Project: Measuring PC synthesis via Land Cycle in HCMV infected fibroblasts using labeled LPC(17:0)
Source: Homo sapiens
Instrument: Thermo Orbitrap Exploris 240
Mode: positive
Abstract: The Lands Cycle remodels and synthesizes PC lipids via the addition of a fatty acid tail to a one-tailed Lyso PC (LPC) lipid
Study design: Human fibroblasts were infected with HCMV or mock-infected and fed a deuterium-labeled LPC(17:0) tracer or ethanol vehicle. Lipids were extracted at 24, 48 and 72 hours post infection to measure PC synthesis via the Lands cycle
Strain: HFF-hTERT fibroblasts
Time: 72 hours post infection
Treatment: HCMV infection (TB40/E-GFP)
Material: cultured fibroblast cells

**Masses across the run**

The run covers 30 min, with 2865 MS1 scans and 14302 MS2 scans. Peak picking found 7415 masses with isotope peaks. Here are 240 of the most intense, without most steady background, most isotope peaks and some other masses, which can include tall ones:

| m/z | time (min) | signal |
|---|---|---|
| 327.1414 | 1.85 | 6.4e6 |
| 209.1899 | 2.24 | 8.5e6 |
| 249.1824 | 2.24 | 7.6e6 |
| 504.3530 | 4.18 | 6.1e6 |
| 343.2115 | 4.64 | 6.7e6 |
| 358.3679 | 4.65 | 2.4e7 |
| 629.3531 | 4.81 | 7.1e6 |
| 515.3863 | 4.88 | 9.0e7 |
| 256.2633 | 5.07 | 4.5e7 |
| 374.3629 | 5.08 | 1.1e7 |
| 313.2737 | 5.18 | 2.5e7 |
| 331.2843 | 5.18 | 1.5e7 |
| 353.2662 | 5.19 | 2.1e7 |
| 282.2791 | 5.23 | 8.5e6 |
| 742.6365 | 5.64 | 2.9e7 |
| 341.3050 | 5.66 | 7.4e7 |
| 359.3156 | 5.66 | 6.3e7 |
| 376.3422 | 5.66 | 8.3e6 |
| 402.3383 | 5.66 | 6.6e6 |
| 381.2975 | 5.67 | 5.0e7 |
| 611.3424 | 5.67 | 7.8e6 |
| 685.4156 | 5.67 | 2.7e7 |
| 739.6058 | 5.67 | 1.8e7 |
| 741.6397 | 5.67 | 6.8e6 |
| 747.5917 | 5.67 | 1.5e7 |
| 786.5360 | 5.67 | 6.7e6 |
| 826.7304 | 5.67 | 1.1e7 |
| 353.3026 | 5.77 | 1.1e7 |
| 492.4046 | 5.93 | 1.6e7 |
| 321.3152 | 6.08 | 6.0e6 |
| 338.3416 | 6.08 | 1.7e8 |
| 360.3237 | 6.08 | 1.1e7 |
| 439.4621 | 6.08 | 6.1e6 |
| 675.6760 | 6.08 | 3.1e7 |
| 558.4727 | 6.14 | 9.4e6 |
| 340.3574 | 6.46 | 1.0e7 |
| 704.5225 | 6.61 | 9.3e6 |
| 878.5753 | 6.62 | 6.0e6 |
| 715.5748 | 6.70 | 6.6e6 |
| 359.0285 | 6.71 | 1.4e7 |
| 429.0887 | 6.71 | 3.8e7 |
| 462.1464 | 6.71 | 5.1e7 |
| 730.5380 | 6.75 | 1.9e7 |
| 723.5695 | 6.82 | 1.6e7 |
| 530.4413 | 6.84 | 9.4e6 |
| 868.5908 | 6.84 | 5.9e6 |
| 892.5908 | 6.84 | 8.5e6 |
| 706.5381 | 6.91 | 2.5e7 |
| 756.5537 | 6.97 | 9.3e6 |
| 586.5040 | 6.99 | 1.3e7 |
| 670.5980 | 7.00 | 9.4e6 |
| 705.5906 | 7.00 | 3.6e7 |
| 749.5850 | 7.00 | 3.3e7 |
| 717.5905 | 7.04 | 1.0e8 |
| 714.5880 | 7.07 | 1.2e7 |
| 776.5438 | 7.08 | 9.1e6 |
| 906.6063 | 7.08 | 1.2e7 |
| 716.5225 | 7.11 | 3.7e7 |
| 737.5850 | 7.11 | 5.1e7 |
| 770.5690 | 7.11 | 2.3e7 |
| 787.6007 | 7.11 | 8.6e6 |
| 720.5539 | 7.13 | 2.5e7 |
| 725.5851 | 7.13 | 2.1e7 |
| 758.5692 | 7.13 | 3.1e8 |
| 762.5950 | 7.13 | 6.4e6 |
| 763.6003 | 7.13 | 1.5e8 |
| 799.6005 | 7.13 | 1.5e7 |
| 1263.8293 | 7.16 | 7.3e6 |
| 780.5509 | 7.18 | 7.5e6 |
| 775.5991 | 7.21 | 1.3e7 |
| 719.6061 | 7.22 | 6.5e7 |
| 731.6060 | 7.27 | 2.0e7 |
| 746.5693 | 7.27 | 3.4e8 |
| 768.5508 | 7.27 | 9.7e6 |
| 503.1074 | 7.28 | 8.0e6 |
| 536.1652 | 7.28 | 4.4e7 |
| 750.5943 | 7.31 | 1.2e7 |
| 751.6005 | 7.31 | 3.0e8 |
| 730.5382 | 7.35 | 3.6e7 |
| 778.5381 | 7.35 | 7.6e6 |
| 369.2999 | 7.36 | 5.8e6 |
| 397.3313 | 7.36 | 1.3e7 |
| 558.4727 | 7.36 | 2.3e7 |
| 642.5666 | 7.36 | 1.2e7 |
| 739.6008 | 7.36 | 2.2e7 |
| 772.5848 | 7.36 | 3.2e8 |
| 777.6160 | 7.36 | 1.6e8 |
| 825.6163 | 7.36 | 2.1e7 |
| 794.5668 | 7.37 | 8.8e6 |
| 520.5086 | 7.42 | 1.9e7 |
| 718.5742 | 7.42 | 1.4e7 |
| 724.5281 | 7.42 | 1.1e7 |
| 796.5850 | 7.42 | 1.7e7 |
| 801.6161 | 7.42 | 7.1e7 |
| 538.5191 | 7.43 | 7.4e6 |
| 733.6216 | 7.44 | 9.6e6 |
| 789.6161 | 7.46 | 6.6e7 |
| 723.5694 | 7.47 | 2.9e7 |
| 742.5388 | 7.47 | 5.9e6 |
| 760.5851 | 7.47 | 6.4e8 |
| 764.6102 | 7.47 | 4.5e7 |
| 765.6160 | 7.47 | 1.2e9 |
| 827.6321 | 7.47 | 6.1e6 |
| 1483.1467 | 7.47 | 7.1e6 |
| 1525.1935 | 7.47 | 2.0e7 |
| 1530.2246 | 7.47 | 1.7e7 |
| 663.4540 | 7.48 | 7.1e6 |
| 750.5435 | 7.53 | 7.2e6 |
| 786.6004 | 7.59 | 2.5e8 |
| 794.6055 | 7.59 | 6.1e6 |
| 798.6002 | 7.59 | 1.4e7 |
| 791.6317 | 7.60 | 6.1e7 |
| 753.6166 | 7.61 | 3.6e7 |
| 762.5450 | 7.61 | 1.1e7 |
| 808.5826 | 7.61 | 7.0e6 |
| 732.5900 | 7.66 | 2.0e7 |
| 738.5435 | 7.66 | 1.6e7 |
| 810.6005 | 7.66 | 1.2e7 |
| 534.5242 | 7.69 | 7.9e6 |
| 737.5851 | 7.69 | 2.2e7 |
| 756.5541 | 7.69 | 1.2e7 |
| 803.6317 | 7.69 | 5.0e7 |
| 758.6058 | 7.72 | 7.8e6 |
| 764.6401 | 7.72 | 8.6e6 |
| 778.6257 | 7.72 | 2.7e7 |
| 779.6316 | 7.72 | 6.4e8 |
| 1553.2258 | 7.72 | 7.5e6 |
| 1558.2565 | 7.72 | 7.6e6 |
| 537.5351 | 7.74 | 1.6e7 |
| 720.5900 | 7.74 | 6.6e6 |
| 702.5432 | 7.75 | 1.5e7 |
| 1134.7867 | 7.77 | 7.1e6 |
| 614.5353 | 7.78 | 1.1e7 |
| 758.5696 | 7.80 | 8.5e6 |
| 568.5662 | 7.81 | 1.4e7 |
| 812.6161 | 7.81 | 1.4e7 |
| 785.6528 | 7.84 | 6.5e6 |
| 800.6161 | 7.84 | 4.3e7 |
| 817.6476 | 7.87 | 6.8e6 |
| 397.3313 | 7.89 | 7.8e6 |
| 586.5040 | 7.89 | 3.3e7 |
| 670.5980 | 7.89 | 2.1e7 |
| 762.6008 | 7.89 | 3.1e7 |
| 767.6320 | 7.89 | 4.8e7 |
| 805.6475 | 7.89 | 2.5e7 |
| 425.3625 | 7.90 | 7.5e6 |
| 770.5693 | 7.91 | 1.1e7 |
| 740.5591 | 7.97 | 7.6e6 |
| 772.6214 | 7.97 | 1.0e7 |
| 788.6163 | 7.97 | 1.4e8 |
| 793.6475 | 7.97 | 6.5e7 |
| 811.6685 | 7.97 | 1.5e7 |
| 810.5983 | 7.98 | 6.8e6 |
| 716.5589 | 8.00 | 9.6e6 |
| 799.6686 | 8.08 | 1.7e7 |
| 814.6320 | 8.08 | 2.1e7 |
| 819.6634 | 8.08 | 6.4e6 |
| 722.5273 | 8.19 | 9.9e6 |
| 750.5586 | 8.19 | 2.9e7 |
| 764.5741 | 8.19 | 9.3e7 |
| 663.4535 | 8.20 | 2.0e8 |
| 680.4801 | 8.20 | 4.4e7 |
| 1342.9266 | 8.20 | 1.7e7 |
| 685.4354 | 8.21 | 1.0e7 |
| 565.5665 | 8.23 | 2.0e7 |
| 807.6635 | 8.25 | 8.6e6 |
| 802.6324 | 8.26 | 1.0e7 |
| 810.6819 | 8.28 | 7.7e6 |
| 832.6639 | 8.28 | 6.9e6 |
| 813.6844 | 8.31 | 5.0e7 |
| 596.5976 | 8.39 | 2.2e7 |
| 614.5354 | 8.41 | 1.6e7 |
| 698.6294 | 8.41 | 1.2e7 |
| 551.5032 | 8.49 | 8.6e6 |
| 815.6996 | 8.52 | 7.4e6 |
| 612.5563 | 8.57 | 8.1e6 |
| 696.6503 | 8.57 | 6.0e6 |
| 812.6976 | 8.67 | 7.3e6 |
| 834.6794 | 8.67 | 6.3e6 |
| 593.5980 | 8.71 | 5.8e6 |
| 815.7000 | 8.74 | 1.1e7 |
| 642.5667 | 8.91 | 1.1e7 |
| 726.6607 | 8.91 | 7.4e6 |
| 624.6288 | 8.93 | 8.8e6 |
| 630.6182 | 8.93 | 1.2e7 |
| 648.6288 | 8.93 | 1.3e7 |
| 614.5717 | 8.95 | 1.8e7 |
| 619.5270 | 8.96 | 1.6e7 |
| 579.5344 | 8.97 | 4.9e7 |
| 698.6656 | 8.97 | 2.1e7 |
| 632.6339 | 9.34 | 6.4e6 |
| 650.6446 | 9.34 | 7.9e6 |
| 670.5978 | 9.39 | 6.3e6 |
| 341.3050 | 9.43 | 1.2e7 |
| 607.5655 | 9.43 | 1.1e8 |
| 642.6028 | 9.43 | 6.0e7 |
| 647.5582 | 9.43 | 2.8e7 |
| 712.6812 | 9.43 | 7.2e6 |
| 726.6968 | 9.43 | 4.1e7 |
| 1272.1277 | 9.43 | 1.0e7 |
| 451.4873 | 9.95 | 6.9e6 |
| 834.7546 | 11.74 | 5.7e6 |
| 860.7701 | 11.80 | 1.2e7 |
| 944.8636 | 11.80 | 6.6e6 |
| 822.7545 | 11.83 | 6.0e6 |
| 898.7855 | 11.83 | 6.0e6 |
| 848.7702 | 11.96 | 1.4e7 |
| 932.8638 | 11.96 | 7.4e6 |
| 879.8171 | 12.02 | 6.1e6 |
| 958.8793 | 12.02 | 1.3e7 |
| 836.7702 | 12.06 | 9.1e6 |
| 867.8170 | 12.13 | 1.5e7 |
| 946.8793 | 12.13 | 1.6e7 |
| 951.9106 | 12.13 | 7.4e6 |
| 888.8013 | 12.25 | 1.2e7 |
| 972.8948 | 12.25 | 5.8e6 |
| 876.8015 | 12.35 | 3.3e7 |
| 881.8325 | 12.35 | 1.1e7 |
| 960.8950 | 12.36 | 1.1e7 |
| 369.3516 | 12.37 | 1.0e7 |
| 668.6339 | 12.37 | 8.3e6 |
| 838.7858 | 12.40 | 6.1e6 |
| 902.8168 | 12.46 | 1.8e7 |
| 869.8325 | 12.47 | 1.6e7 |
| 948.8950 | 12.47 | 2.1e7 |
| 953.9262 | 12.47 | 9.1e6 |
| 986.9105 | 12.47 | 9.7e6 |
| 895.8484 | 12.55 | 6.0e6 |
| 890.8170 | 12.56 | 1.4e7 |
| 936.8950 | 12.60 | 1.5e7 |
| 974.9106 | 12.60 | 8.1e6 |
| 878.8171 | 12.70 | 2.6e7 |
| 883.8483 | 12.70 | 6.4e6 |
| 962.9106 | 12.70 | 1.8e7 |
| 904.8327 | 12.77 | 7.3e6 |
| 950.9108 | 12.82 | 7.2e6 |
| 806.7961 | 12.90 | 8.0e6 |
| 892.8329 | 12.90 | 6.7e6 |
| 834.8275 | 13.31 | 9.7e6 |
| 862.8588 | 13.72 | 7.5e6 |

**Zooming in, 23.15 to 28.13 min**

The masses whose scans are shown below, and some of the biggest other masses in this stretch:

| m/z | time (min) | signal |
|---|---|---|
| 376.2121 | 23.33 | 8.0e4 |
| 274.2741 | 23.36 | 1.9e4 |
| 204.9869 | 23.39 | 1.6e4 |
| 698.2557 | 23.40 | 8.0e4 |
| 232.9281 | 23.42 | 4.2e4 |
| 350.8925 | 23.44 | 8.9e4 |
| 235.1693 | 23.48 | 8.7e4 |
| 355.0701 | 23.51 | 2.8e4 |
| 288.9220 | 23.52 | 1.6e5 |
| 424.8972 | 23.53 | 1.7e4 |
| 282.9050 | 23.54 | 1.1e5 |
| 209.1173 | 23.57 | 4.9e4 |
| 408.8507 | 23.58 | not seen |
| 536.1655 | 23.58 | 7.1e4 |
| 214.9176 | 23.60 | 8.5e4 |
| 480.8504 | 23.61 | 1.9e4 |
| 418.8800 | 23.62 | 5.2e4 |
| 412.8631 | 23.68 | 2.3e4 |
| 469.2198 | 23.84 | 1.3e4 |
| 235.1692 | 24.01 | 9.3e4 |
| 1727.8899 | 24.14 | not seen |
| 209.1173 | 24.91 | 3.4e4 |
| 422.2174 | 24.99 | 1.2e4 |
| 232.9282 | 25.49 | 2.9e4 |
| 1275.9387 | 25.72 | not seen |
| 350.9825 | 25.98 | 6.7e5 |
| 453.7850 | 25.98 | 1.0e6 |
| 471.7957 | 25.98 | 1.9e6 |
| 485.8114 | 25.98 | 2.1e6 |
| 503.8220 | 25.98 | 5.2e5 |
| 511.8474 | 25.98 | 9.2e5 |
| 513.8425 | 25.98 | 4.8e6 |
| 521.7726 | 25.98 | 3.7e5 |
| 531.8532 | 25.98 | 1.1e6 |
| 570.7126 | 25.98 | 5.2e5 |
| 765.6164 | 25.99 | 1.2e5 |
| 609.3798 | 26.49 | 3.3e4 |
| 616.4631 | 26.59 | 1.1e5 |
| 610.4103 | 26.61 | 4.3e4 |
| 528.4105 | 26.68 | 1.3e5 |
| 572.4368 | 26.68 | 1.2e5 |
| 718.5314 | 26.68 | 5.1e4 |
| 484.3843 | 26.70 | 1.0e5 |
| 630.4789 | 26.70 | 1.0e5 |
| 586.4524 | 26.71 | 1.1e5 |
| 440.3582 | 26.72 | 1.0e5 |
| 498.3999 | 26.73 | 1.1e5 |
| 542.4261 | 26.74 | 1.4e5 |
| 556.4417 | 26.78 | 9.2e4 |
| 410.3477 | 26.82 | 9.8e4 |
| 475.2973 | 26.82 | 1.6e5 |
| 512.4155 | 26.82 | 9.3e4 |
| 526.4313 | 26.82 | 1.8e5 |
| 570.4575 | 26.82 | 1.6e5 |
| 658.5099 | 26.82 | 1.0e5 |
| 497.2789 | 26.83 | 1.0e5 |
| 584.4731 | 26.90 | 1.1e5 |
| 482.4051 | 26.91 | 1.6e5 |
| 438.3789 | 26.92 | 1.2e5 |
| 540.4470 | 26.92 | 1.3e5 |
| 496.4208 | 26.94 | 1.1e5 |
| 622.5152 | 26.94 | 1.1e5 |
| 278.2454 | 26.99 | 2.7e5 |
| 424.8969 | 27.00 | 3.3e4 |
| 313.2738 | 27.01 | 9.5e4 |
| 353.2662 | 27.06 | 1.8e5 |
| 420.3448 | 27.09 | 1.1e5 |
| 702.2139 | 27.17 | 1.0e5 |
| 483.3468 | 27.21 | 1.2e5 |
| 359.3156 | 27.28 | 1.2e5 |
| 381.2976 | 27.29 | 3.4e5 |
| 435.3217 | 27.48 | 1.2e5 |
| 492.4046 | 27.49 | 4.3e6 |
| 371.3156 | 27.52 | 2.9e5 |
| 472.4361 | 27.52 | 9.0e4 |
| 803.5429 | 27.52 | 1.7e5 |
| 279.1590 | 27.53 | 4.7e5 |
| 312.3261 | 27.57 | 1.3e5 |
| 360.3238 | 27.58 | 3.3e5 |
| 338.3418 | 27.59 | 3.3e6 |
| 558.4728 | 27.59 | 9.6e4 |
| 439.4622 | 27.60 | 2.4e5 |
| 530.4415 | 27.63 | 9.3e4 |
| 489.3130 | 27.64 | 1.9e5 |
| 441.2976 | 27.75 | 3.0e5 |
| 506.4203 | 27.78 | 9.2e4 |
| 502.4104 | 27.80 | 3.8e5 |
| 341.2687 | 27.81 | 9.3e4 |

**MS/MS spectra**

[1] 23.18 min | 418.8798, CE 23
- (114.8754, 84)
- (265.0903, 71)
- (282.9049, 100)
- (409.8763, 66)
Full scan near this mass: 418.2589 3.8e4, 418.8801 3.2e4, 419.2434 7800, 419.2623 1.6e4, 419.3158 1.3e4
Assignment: Reads as inorganic or metal-containing ion. The spectrum may be mixed.

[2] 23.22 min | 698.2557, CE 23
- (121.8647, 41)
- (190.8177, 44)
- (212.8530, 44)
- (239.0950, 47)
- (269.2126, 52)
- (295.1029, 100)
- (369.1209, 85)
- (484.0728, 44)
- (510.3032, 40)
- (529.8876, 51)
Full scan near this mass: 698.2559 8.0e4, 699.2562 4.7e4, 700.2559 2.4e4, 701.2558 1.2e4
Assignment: Reads as siloxane background ion. A better scan would help confirm this.

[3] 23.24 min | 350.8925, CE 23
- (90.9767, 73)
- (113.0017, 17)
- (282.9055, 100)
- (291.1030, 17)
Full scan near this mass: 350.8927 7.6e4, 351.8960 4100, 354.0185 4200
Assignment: Reads as inorganic or metal-containing ion.

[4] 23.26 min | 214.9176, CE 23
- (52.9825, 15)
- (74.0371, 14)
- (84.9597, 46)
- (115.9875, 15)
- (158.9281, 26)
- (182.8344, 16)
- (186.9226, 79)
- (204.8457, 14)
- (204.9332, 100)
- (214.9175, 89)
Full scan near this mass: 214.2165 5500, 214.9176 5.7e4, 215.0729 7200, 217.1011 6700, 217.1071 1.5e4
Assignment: Reads as inorganic or metal-containing ion.

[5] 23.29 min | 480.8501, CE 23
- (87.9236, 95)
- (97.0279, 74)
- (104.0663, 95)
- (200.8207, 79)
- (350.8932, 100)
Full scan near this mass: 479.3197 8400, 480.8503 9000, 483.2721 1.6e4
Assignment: Reads as inorganic or metal-containing ion.

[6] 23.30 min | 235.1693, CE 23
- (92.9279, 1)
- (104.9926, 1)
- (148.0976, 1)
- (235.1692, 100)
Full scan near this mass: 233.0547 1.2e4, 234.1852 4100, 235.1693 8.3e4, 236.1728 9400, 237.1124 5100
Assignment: Composition C15H23O2+; not identified further. A better scan would help confirm this.

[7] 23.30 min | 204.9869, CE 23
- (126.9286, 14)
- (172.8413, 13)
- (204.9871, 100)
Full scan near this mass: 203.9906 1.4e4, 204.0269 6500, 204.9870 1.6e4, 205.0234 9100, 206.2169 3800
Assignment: Reads as inorganic or metal-containing ion. A better scan would help confirm this.

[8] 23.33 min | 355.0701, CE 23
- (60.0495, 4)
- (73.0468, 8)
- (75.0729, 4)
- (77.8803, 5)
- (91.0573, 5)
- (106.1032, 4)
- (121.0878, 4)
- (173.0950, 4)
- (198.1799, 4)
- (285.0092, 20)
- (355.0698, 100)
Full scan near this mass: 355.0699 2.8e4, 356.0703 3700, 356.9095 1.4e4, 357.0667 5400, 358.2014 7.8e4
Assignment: Reads as siloxane background ion. A better scan would help confirm this.

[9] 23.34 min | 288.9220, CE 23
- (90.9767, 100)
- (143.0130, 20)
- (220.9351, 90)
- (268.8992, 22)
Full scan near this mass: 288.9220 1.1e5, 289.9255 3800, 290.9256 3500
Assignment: Reads as inorganic or metal-containing ion.

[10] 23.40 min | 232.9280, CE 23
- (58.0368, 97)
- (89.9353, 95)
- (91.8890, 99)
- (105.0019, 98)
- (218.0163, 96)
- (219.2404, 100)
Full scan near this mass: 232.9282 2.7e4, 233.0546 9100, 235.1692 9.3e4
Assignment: Reads as inorganic or metal-containing ion. A better scan would help confirm this.

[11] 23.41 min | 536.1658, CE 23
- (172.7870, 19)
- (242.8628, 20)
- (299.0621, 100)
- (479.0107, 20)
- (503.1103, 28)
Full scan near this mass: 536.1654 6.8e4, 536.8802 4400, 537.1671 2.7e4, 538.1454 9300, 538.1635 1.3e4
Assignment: Reads as siloxane background ion. A better scan would help confirm this.

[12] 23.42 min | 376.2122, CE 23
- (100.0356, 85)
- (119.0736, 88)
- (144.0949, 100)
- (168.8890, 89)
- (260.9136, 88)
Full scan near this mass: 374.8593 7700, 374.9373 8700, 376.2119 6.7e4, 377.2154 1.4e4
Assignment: Tentative composition C21H30NO5+. Another ion of the same compound would help confirm this. Much of the strong signal is not assigned to this ion.

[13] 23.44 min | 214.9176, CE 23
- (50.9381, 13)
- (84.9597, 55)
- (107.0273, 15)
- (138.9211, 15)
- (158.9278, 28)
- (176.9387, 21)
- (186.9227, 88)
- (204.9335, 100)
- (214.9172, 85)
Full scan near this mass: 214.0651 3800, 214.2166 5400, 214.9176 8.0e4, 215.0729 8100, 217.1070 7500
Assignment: Reads as inorganic or metal-containing ion.

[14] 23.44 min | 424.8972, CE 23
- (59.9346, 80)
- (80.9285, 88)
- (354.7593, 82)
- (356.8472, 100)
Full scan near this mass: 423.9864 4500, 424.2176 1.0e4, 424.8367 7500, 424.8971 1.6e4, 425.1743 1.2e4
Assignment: Reads as inorganic or metal-containing ion. The spectrum may be mixed.

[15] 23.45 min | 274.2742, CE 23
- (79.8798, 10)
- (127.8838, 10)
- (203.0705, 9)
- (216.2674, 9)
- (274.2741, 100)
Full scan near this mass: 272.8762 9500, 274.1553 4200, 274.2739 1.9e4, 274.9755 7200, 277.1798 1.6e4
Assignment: Tentative composition C16H36NO2+.

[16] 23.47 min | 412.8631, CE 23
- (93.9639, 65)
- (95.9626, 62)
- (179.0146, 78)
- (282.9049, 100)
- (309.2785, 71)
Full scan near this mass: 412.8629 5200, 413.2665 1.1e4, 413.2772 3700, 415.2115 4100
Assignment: Reads as inorganic or metal-containing ion. The spectrum may be mixed.

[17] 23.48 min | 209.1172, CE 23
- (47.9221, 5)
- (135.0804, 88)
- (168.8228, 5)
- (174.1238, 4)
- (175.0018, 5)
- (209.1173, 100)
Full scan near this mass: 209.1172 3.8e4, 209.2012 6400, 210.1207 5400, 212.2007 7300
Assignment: Composition C12H17O3+; not identified further.
Peak formulas, by exact mass:
- 135.0804 C9H11O+ (C3H6O2 lost)
- 209.1173 C12H17O3+ precursor

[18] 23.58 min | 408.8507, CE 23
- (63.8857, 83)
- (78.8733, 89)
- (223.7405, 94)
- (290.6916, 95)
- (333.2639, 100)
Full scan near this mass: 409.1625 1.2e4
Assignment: Reads as inorganic or metal-containing ion.

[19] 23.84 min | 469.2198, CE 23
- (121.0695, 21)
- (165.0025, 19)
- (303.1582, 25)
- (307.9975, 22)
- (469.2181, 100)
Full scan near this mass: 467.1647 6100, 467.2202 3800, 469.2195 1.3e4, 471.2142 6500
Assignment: Tentative composition C25H34NaO7+.
Peak formulas, by exact mass:
- 165.0025 C4H5O7+
- 303.1582 C18H23O4+
- 469.2181 C25H34NaO7+ precursor

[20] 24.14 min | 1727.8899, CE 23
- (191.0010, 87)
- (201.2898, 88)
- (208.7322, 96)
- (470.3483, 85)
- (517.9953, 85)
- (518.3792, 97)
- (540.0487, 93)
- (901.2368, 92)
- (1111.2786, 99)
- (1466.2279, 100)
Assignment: Tentative composition C85H132N12NaO18S3+. Another ion of the same compound would help confirm this. Much of the strong signal is not assigned to this ion.

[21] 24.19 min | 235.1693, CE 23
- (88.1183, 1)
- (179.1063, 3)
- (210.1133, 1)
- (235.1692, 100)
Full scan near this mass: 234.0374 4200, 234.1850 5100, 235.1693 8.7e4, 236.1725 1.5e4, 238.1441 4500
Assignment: Composition C15H23O2+; not identified further.
Peak formulas, by exact mass:
- 179.1063 C11H15O2+ (C4H8 lost)
- 235.1692 C15H23O2+ precursor

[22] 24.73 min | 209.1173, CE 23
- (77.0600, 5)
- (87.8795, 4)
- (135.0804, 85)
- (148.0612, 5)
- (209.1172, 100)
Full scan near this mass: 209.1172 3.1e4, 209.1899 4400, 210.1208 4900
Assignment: Composition C12H17O3+; not identified further.
Peak formulas, by exact mass:
- 77.0600 C3H9O2+
- 135.0804 C9H11O+ (C3H6O2 lost)
- 209.1172 C12H17O3+ precursor

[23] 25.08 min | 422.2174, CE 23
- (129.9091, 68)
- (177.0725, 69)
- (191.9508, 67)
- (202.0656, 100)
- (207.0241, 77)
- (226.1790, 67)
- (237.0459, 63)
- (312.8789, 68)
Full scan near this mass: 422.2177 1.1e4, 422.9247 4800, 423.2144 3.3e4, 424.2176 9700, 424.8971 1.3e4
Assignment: Tentative composition C22H32NO7+. Much of the strong signal is not assigned to this ion.

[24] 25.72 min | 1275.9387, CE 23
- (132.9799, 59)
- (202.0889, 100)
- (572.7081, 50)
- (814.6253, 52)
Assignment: Ion C66H123N12O12+, likely [M+NH4]+ of C66H119N11O12; structure open.
Possible structures for C66H119N11O12 [M+NH4]+ (probability):
- CC=CCC(C)C(O)C1C(=O)NC(CC)C(=O)N(C)C(CC(C)C)C(=O)N(C)C(CC(C)C)C(=O)NC(C(C)C)C(=O)N(C)C(CC(C)C)C(=O)NC(C)C(=O)NC(C)C(=O)N(C)C(CC(C)C)C(=O)N(C)C(CC(C)C)C(=O)N(C)C(C(C)C)C(=O)N1C (0.15)
- C=C1C(=O)N(C)C(CC(C)C)C(=O)NC(C(C)C)C(=O)N(C)C(CC(C)C)C(=O)NC(C)C(=O)NC(C)C(=O)N(C)C(CC(C)C)C(=O)N(C)C(CC(C)C)C(=O)N(C)C(C(C)C)C(=O)N(C)C(C(O)C(C)CCCCCCC)C(=O)NC(CC)C(=O)N1C (0.05)
- something else (0.80)

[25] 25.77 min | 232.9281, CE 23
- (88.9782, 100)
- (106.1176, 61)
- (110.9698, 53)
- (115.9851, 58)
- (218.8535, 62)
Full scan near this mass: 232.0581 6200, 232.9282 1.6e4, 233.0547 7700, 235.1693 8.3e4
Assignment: Reads as inorganic or metal-containing ion.

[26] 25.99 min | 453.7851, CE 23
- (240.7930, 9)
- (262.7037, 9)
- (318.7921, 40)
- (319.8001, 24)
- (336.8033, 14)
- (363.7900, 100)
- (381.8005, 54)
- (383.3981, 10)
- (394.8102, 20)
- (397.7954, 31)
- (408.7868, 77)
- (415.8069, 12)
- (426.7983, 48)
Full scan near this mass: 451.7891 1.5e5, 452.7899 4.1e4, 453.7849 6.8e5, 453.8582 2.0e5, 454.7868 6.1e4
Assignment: Reads as inorganic or metal-containing ion.

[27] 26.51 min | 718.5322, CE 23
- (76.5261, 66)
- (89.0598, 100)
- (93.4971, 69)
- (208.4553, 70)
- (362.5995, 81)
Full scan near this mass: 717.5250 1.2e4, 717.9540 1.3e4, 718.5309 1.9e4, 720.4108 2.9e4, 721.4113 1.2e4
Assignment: Composition C35H76NO13+; not identified further. A better scan would help confirm this. Much of the strong signal is not assigned to this ion.

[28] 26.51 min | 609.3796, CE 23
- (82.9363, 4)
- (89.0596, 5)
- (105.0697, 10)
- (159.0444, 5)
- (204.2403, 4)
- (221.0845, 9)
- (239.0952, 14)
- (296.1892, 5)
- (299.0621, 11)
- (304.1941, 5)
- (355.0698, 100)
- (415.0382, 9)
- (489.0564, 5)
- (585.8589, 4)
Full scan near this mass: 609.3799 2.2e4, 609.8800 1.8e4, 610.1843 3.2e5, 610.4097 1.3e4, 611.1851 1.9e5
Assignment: Reads as siloxane background ion.

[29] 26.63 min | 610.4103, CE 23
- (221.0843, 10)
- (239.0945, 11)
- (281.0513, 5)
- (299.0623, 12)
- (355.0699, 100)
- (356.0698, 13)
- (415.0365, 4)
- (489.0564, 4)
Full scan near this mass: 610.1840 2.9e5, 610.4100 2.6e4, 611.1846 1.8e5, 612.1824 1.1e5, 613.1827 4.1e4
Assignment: Reads as siloxane background ion. The spectrum may be mixed.

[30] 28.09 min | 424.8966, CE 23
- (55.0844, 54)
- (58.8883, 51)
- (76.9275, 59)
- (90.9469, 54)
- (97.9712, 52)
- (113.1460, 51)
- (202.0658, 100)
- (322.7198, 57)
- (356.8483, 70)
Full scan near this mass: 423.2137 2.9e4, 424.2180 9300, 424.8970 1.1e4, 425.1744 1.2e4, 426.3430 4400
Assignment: Reads as inorganic or metal-containing ion. The spectrum may be mixed.

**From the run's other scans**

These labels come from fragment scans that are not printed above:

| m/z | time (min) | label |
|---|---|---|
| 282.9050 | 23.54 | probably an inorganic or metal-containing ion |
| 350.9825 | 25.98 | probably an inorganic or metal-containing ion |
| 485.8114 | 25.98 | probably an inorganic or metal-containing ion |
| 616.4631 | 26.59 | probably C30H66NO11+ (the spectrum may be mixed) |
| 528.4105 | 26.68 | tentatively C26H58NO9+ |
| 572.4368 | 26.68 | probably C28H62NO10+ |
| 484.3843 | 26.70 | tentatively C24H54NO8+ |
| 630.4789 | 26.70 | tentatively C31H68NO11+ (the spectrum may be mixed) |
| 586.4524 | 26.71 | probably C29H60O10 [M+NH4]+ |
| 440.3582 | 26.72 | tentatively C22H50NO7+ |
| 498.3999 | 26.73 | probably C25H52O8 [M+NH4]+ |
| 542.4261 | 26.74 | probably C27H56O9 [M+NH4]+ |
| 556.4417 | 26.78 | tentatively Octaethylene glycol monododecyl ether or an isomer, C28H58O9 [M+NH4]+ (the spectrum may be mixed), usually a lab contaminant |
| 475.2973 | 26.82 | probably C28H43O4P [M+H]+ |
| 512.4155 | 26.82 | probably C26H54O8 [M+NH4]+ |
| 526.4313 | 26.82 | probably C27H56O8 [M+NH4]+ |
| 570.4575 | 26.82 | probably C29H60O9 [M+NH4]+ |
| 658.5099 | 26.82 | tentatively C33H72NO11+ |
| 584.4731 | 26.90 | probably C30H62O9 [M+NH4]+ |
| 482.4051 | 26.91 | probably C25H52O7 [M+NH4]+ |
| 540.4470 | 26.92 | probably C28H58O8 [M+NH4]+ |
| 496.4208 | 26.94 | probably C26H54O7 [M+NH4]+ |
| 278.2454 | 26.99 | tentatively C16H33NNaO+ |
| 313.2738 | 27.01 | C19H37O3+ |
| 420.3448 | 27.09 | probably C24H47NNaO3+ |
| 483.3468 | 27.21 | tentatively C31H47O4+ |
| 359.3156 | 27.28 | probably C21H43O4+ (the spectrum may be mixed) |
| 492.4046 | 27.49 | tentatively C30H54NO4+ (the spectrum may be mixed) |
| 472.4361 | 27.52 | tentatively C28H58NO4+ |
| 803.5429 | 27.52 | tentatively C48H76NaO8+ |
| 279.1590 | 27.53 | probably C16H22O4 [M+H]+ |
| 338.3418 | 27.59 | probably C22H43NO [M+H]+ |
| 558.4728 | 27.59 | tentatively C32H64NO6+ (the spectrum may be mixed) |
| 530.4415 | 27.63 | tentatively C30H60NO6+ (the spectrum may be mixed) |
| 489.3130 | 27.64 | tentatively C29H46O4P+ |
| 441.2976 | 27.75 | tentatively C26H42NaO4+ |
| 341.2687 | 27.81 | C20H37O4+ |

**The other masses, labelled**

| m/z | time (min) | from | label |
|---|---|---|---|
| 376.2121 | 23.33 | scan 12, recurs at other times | tentatively C21H30NO5+ (the spectrum may be mixed) (perhaps background, or a peak's tail) |
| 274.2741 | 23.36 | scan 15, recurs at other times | tentatively C16H36NO2+ (perhaps background, or a peak's tail) |
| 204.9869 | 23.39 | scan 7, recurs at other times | probably an inorganic or metal-containing ion (perhaps background, or a peak's tail) |
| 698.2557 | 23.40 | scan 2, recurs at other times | probably a siloxane background ion (perhaps background, or a peak's tail) |
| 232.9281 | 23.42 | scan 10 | probably an inorganic or metal-containing ion |
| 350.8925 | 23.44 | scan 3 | probably an inorganic or metal-containing ion |
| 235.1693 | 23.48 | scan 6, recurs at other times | probably C15H23O2+ (perhaps background, or a peak's tail) |
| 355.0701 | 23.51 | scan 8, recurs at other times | probably a siloxane background ion (perhaps background, or a peak's tail) |
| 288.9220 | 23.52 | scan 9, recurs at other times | probably an inorganic or metal-containing ion (perhaps background, or a peak's tail) |
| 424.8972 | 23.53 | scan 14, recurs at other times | probably an inorganic or metal-containing ion (perhaps background, or a peak's tail) |
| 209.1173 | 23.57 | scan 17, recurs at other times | C12H17O3+ (perhaps background, or a peak's tail) |
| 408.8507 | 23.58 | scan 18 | probably an inorganic or metal-containing ion (not in the survey scan, so doubtful) |
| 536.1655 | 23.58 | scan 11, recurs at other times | probably a siloxane background ion (perhaps background, or a peak's tail) |
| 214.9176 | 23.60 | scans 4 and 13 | probably an inorganic or metal-containing ion |
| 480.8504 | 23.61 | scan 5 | probably an inorganic or metal-containing ion |
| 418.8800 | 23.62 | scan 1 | probably an inorganic or metal-containing ion |
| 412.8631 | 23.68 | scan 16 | probably an inorganic or metal-containing ion |
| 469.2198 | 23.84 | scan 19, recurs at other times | tentatively C25H34NaO7+ (perhaps background, or a peak's tail) |
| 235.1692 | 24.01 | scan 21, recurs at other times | C15H23O2+ (perhaps background, or a peak's tail) |
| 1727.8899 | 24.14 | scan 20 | tentatively C85H132N12NaO18S3+ (the spectrum may be mixed) (not in the survey scan, so doubtful) |
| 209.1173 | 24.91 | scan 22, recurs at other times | C12H17O3+ (perhaps background, or a peak's tail) |
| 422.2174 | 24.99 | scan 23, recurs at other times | tentatively C22H32NO7+ (the spectrum may be mixed) (perhaps background, or a peak's tail) |
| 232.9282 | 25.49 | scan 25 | probably an inorganic or metal-containing ion |
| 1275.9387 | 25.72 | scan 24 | probably C66H119N11O12 [M+NH4]+ (not in the survey scan, so doubtful) |
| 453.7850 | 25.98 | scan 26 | probably an inorganic or metal-containing ion |
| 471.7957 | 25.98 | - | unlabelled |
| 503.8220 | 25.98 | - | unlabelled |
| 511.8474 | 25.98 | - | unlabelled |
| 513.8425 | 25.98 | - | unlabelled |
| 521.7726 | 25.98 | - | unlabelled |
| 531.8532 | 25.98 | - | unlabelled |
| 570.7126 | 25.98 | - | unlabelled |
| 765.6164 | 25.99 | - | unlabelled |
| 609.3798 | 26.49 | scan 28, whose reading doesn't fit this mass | unlabelled |
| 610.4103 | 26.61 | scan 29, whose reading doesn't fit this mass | unlabelled |
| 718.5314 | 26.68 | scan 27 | probably C35H76NO13+ (the spectrum may be mixed) |
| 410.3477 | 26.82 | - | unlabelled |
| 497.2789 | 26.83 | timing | probably [M+Na]+ of the molecule that gives 475.2973 (C28H43O4P) |
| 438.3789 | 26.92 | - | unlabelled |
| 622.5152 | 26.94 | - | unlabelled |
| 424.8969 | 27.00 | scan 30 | probably an inorganic or metal-containing ion |
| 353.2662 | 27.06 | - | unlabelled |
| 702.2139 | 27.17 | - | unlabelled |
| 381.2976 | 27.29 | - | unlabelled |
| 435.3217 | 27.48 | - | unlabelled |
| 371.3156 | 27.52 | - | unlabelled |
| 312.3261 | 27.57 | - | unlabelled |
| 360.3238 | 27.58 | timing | probably [M+Na]+ of the molecule that gives 338.3418 (C22H43NO) |
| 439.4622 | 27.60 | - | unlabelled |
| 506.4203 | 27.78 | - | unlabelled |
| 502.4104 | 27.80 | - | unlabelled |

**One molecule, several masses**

- At 26.82 min, 2 masses probably come from one molecule, C28H43O4P: 475.2973 [M+H]+ and 497.2789 [M+Na]+.
- At 27.59 min, 2 masses probably come from one molecule, C22H43NO: 338.3418 [M+H]+ and 360.3238 [M+Na]+.